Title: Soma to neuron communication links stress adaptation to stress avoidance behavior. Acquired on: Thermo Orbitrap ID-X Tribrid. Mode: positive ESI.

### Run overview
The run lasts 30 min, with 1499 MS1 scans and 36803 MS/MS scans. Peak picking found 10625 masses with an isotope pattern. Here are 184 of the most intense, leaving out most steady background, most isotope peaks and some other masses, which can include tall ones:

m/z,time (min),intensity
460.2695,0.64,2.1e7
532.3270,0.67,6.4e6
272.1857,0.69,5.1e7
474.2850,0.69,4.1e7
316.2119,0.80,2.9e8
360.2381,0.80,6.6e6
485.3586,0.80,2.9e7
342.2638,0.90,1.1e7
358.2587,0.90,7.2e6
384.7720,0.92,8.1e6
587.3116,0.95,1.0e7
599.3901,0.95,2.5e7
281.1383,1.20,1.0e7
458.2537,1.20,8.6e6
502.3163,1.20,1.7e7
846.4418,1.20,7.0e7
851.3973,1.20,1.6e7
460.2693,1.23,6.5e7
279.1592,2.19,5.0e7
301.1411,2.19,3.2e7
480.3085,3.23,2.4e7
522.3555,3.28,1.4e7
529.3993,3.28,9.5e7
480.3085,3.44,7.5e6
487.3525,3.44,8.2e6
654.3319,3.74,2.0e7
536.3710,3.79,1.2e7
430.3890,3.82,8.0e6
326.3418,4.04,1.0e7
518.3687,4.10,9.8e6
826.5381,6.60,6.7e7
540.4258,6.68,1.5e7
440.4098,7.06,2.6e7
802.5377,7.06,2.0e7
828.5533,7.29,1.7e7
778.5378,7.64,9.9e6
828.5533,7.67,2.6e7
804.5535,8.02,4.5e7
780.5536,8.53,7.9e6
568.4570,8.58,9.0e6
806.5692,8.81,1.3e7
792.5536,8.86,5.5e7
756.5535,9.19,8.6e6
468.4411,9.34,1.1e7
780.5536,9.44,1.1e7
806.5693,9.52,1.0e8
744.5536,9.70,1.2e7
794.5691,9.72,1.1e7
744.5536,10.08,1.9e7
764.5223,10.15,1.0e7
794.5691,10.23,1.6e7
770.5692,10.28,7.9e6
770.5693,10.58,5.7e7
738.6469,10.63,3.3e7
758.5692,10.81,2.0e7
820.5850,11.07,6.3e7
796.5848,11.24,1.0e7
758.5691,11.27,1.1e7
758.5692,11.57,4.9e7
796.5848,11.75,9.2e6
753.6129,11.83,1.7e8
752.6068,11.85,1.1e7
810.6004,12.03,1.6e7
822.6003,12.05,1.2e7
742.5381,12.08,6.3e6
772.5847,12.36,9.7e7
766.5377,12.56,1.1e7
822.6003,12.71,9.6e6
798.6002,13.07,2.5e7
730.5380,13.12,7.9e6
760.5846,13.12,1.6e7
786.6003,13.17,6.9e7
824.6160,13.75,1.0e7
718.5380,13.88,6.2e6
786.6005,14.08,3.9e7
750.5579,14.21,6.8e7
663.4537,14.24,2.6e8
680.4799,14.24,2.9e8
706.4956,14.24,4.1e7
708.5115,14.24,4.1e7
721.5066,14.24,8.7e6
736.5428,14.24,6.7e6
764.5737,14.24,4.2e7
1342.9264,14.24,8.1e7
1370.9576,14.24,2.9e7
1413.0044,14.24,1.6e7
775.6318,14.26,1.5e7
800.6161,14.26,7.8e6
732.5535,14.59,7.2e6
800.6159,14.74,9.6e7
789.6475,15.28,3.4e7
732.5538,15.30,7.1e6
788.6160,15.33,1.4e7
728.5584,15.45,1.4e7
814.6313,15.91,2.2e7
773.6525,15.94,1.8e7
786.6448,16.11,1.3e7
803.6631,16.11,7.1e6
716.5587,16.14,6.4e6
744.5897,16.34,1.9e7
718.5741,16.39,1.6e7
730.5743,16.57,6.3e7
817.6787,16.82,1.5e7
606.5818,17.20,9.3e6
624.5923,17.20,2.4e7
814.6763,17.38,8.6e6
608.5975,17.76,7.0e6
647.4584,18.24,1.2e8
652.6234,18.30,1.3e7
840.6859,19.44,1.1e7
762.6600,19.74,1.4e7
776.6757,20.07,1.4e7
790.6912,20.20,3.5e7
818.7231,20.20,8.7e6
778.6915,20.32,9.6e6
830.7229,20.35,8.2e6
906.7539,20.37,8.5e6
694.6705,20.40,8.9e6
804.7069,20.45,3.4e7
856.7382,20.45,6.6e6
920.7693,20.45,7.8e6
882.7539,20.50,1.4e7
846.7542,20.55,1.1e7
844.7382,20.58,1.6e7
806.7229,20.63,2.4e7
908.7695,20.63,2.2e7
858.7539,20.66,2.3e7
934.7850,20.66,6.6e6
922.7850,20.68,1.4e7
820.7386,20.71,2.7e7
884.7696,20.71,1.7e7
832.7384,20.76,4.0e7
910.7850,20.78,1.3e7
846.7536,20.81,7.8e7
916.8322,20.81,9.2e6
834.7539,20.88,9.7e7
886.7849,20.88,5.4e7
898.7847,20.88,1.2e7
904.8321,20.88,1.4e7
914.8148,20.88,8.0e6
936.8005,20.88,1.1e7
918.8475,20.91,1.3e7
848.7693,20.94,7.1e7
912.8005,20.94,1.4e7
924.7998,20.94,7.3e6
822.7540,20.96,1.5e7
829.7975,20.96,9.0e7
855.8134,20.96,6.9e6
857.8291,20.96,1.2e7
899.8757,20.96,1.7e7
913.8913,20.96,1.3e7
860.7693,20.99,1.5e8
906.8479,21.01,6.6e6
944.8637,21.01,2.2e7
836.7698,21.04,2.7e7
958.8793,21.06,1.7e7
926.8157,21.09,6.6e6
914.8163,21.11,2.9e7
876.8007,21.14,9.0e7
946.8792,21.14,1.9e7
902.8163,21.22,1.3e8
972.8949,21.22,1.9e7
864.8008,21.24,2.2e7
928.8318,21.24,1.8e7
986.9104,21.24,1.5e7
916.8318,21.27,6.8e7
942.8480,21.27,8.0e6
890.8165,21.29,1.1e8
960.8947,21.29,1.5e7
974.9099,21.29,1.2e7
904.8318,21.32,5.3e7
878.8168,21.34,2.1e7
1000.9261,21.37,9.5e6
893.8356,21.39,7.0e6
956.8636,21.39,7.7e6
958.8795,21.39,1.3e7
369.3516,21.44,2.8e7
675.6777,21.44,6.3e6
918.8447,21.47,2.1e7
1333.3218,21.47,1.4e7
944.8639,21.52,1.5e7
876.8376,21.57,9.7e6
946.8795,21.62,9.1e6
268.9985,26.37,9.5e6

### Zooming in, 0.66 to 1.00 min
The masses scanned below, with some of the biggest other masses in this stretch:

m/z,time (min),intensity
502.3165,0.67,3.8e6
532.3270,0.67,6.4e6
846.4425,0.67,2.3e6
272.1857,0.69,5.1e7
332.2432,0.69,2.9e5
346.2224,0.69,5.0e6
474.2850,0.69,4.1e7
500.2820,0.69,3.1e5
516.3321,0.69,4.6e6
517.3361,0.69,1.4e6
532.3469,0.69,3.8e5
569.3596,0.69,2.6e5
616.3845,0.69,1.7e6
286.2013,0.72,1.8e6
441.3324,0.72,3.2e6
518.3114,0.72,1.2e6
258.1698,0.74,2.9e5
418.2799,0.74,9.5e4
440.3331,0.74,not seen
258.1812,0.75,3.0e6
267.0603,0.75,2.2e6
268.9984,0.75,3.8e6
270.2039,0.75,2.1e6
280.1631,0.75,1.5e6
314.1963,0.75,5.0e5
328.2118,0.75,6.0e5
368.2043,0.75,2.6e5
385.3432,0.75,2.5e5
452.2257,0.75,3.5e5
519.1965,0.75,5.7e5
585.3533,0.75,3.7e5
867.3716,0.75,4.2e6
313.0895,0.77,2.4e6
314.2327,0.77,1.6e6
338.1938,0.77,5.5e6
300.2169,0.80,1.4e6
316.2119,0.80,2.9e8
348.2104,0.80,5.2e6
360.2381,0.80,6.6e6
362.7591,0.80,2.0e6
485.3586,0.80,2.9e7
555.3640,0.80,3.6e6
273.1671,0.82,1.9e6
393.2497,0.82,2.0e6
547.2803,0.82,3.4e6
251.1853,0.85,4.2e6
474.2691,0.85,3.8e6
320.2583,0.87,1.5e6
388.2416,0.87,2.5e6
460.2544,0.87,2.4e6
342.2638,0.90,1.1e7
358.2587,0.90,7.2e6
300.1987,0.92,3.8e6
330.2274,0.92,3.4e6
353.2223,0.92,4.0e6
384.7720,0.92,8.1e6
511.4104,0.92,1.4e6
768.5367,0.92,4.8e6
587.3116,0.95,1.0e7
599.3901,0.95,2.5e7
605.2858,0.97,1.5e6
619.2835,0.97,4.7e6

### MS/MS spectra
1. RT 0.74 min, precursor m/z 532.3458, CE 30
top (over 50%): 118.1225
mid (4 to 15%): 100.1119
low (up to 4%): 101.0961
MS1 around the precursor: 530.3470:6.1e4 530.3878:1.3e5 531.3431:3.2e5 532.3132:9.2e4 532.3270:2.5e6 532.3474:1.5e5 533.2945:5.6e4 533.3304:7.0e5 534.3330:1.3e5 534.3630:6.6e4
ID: Low-mass fragments fit 118.1225 C6H16NO+, 100.1119 C6H14N+. The spectrum may be mixed.

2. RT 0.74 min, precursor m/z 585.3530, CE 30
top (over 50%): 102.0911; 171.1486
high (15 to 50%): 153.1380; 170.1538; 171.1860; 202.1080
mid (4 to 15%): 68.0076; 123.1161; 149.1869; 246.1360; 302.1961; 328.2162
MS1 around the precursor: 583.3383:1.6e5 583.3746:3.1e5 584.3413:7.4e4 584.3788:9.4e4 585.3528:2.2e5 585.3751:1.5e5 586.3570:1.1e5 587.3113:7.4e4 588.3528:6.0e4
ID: Low-mass fragments fit 171.1486 C9H19N2O+, 170.1538 C10H20NO+, 153.1380 C9H17N2+, 102.0911 C5H12NO+.

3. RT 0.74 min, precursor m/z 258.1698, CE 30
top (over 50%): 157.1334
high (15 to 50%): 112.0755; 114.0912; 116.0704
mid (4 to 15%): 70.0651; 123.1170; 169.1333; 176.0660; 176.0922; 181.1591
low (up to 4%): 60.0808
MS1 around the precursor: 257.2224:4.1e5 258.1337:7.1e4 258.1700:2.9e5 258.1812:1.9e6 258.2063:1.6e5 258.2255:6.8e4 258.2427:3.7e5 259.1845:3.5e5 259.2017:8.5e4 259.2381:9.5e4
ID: Low-mass fragments fit 123.1170 C9H15+, 116.0704 C5H10NO2+, 114.0912 C6H12NO+, 112.0755 C6H10NO+, 70.0651 C4H8N+. The spectrum may be mixed.

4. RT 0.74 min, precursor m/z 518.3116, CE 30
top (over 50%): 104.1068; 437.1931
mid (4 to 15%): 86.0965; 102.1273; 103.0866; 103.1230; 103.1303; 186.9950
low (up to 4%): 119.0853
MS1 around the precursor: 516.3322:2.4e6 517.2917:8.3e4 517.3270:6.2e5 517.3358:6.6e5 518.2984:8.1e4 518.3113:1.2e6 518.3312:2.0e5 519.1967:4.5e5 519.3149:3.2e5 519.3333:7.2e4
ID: Low-mass fragments fit 104.1068 C5H14NO+, 103.1230 C5H15N2+, 103.0866 C4H11N2O+, 102.1273 C6H16N+, 86.0965 C5H12N+.

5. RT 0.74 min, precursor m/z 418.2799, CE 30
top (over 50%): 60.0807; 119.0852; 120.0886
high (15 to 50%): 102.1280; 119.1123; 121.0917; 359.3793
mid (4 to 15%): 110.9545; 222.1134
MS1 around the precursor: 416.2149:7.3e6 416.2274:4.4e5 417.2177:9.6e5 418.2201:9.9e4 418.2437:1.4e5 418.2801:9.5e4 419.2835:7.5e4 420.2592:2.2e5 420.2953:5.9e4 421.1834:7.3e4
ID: Low-mass fragments fit 119.0852 C9H11+, 102.1280 C6H16N+, 60.0807 C3H10N+. The spectrum may be mixed.

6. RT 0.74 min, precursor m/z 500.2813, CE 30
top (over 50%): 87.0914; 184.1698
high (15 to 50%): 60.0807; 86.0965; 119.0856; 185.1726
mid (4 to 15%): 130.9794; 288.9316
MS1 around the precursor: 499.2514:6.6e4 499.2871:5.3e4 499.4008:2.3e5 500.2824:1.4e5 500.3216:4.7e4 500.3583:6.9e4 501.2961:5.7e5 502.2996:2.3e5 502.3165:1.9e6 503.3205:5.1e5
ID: Low-mass fragments fit 119.0856 C9H11+, 87.0914 C4H11N2+, 86.0965 C5H12N+, 60.0807 C3H10N+.

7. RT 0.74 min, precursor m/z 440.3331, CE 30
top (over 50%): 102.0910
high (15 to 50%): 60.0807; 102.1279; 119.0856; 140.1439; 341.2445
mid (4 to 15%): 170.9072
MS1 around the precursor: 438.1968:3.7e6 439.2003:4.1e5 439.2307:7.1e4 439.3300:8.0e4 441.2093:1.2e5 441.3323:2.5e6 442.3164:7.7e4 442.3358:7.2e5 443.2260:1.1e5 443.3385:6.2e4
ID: Low-mass fragments fit 119.0856 C9H11+, 102.1279 C6H16N+, 102.0910 C5H12NO+, 60.0807 C3H10N+.

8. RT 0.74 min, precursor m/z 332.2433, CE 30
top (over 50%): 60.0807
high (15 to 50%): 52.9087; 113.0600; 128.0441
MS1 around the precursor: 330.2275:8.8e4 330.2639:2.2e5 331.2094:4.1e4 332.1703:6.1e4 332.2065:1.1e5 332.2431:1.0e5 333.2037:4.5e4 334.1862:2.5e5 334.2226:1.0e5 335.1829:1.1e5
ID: Best ion formula, uncertain: C17H34NO5+. This ion alone may not settle the call. The spectrum may be mixed.
Fragment ions:
  113.0600 = C6H9O2+
  60.0807 = C3H10N+

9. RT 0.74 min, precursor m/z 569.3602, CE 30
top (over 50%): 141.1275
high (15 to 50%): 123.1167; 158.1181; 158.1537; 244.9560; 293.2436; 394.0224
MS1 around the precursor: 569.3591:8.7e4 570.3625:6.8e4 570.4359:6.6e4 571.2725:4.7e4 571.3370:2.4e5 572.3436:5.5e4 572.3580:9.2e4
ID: Low-mass fragments fit 158.1537 C9H20NO+, 141.1275 C9H17O+, 123.1167 C9H15+.

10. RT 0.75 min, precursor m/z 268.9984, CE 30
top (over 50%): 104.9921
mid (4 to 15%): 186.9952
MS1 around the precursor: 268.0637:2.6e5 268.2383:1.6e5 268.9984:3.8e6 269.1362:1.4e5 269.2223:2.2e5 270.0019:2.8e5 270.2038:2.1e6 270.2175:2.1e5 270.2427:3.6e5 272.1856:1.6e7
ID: Likely salt cluster ion: C6H9O6Na4+.

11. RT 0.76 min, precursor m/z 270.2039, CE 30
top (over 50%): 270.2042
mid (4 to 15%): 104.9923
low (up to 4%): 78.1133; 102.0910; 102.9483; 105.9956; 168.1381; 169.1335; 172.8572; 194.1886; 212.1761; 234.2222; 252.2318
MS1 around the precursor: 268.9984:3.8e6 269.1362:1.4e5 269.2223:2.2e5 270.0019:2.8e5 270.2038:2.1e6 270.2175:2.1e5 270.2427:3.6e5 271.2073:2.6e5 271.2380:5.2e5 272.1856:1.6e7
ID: Low-mass fragments fit 102.0910 C5H12NO+.

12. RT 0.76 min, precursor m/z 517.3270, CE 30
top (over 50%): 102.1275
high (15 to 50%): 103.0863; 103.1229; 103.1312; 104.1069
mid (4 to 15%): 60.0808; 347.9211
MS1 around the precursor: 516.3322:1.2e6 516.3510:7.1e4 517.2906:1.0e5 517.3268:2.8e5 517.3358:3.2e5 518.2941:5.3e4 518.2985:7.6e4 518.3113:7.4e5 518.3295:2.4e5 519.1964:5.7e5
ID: Low-mass fragments fit 104.1069 C5H14NO+, 103.1229 C5H15N2+, 103.0863 C4H11N2O+, 102.1275 C6H16N+. The spectrum may be mixed.

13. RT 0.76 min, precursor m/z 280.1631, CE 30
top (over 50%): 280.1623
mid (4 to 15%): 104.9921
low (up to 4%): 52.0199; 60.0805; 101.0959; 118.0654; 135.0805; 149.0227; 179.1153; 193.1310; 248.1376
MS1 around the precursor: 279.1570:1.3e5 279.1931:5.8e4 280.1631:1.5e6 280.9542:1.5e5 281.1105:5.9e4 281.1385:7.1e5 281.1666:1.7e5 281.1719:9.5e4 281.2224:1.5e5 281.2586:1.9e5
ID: Best ion formula, uncertain: C12H23N3NaO3+. This ion alone may not settle the call.
Fragment ions:
  280.1623 = C12H23N3NaO3+ (precursor)
  193.1310 = C9H18N2NaO+
  179.1153 = C8H16N2NaO+
  149.0227 = C8H5O3+
  135.0805 = C9H11O+
  118.0654 = C8H8N+
  101.0959 = C6H13O+
  60.0805 = C3H10N+

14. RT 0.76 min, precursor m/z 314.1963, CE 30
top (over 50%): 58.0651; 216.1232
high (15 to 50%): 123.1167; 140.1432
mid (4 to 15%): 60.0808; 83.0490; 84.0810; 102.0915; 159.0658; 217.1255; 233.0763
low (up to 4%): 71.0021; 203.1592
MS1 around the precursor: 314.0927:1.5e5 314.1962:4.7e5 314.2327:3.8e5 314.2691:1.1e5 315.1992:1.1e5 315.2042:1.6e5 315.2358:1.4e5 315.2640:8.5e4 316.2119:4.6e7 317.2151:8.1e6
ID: Best ion formula, uncertain: C16H28NO5+. The spectrum may be mixed.
Fragment ions:
  216.1232 = C10H18NO4+
  159.0658 = C7H11O4+
  140.1432 = C9H18N+
  123.1167 = C9H15+
  102.0915 = C5H12NO+
  84.0810 = C5H10N+
  83.0490 = C5H7O+
  60.0808 = C3H10N+
  58.0651 = C3H8N+

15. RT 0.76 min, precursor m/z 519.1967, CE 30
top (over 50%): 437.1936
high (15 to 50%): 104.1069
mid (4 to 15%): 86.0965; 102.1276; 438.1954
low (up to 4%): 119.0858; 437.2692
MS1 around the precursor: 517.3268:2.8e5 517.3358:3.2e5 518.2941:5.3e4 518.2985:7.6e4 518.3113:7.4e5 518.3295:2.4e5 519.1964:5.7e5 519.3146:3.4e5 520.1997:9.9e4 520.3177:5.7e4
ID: Low-mass fragments fit 104.1069 C5H14NO+, 102.1276 C6H16N+, 86.0965 C5H12N+.

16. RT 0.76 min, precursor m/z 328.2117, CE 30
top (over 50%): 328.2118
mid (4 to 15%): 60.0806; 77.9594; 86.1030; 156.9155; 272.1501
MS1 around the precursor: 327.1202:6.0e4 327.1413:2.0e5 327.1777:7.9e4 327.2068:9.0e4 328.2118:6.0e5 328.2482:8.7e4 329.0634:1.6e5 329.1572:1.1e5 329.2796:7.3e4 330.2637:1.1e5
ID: Best ion formula, uncertain: C17H30NO5+. A better scan would help confirm this.

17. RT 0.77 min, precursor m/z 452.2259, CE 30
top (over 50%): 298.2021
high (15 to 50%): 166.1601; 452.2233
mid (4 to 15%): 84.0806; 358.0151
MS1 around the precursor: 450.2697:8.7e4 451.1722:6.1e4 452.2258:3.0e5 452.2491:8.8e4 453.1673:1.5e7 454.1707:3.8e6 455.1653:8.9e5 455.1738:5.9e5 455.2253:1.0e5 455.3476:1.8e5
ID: Best ion formula, uncertain: C21H35NNaO8+. A better scan would help confirm this.

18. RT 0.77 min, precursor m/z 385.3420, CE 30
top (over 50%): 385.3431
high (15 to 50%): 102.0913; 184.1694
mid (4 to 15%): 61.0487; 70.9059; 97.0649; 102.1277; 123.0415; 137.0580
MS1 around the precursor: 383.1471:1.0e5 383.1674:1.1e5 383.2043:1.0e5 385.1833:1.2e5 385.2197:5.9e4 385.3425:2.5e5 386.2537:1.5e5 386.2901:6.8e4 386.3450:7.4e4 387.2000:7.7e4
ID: Best ion formula, uncertain: C22H45N2O3+. A better scan would help confirm this.
Fragment ions:
  385.3431 = C22H45N2O3+ (precursor)
  184.1694 = C11H22NO+
  102.1277 = C6H16N+
  102.0913 = C5H12NO+
  97.0649 = C6H9O+

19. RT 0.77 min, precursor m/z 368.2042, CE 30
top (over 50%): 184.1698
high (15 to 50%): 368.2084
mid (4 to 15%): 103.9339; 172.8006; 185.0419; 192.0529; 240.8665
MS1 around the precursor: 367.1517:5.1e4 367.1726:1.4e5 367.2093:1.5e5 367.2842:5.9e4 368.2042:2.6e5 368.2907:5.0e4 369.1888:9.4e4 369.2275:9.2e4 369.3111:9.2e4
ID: C17H31NNaO6+; most likely C17H31NO6 as [M+Na]+. No structure assigned. This ion alone may not settle the call.
Fragment ions:
  185.0419 = C6H10NaO5+
  184.1698 = C11H22NO+

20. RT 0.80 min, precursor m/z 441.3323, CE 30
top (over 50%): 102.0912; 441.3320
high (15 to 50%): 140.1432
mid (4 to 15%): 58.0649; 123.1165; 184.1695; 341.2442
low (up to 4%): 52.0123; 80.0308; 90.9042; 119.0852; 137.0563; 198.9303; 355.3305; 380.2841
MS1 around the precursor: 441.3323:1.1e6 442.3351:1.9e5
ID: The ion is C24H45N2O5+. Likely class: Piperidines.
Fragment ions:
  441.3320 = C24H45N2O5+ (precursor)
  184.1695 = C11H22NO+
  140.1432 = C9H18N+
  137.0563 = C3H9N2O4+
  123.1165 = C9H15+
  119.0852 = C9H11+
  102.0912 = C5H12NO+
  58.0649 = C3H8N+

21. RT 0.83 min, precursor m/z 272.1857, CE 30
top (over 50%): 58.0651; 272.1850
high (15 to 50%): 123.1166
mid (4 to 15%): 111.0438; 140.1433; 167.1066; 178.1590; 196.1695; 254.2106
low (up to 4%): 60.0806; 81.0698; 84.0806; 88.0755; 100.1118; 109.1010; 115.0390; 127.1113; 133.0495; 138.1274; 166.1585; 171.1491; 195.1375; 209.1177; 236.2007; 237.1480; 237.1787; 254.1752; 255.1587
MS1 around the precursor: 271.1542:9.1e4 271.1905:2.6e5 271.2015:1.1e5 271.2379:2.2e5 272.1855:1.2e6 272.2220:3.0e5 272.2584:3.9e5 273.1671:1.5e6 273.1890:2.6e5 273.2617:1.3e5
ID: The ion is C14H26NO4+.
Fragment ions:
  272.1850 = C14H26NO4+ (precursor)
  255.1587 = C14H23O4+
  196.1695 = C12H22NO+
  195.1375 = C12H19O2+
  178.1590 = C12H20N+
  167.1066 = C10H15O2+
  166.1585 = C11H20N+
  133.0495 = C5H9O4+
  127.1113 = C8H15O+
  123.1166 = C9H15+
  115.0390 = C5H7O3+
  111.0438 = C6H7O2+
  109.1010 = C8H13+
  81.0698 = C6H9+

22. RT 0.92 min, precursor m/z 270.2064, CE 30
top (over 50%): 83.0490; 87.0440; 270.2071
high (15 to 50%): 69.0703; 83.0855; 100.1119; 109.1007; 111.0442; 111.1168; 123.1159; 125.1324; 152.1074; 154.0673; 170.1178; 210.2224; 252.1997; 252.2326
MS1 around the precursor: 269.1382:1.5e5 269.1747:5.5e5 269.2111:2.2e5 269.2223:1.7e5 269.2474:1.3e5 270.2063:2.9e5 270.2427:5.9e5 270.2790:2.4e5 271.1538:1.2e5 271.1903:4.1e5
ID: The ion is C15H28NO3+.
Fragment ions:
  270.2071 = C15H28NO3+ (precursor)
  170.1178 = C9H16NO2+
  152.1074 = C9H14NO+
  125.1324 = C9H17+
  123.1159 = C9H15+
  111.1168 = C8H15+
  111.0442 = C6H7O2+
  109.1007 = C8H13+
  100.1119 = C6H14N+
  87.0440 = C4H7O2+
  83.0855 = C6H11+
  83.0490 = C5H7O+
  69.0703 = C5H9+

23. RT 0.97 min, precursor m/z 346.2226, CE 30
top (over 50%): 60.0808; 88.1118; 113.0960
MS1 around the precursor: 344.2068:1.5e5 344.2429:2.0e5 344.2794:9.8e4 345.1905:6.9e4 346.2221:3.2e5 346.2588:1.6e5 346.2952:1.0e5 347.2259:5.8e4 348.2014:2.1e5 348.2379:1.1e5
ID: Best ion formula, uncertain: C17H32NO6+.
Fragment ions:
  113.0960 = C7H13O+
  88.1118 = C5H14N+
  60.0808 = C3H10N+

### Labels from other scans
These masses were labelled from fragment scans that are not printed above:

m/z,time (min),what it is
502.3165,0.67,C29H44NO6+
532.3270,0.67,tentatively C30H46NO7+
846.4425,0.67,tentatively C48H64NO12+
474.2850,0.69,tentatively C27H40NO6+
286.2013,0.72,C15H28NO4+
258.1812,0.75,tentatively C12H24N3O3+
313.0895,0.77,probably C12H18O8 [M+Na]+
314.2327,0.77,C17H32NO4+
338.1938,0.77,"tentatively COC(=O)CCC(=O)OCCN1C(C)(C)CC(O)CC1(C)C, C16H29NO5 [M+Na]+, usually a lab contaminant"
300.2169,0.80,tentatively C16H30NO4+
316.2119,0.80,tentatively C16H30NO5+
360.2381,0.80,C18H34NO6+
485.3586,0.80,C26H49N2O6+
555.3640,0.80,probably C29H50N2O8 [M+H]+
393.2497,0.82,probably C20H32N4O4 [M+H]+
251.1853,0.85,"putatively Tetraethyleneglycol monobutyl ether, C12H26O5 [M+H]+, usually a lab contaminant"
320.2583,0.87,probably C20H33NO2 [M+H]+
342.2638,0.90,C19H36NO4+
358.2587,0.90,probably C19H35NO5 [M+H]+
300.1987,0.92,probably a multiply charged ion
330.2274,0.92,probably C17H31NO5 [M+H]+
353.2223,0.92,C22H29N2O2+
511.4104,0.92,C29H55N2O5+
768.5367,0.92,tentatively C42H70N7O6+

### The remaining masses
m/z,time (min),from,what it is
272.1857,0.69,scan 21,C14H26NO4+
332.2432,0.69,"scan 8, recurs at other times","tentatively C17H34NO5+ (the spectrum may be mixed) (perhaps background, or a peak's tail)"
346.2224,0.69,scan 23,tentatively C17H32NO6+
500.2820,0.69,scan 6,unknown
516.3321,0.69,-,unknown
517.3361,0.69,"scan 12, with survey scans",probably an isotope peak of 516.3321
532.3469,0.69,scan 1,unknown
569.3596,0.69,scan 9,unknown
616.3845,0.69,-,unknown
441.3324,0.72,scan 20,C24H45N2O5+
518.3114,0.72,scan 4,unknown
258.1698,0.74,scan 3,unknown
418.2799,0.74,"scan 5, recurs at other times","unknown (perhaps background, or a peak's tail)"
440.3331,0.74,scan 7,unknown
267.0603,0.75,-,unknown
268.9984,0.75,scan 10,probably a salt cluster ion
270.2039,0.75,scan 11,unknown
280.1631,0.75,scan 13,tentatively C12H23N3NaO3+
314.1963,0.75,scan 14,tentatively C16H28NO5+ (the spectrum may be mixed)
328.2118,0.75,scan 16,tentatively C17H30NO5+
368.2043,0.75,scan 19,probably C17H31NO6 [M+Na]+
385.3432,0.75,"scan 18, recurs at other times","tentatively C22H45N2O3+ (perhaps background, or a peak's tail)"
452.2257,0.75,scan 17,tentatively C21H35NNaO8+
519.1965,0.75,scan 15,unknown
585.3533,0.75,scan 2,unknown
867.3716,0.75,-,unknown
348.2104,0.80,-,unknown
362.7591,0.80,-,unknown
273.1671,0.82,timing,"probably [M+Na]+ of the molecule that gives 251.1853 (putatively Tetraethyleneglycol monobutyl ether), usually a lab contaminant"
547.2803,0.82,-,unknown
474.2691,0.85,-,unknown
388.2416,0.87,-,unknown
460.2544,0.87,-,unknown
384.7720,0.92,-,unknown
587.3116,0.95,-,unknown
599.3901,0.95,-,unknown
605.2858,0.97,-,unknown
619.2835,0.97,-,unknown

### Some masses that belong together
- At 0.85 min, 2 masses probably come from one molecule, putatively Tetraethyleneglycol monobutyl ether (C12H26O5), usually a lab contaminant: 251.1853 [M+H]+ and 273.1671 [M+Na]+.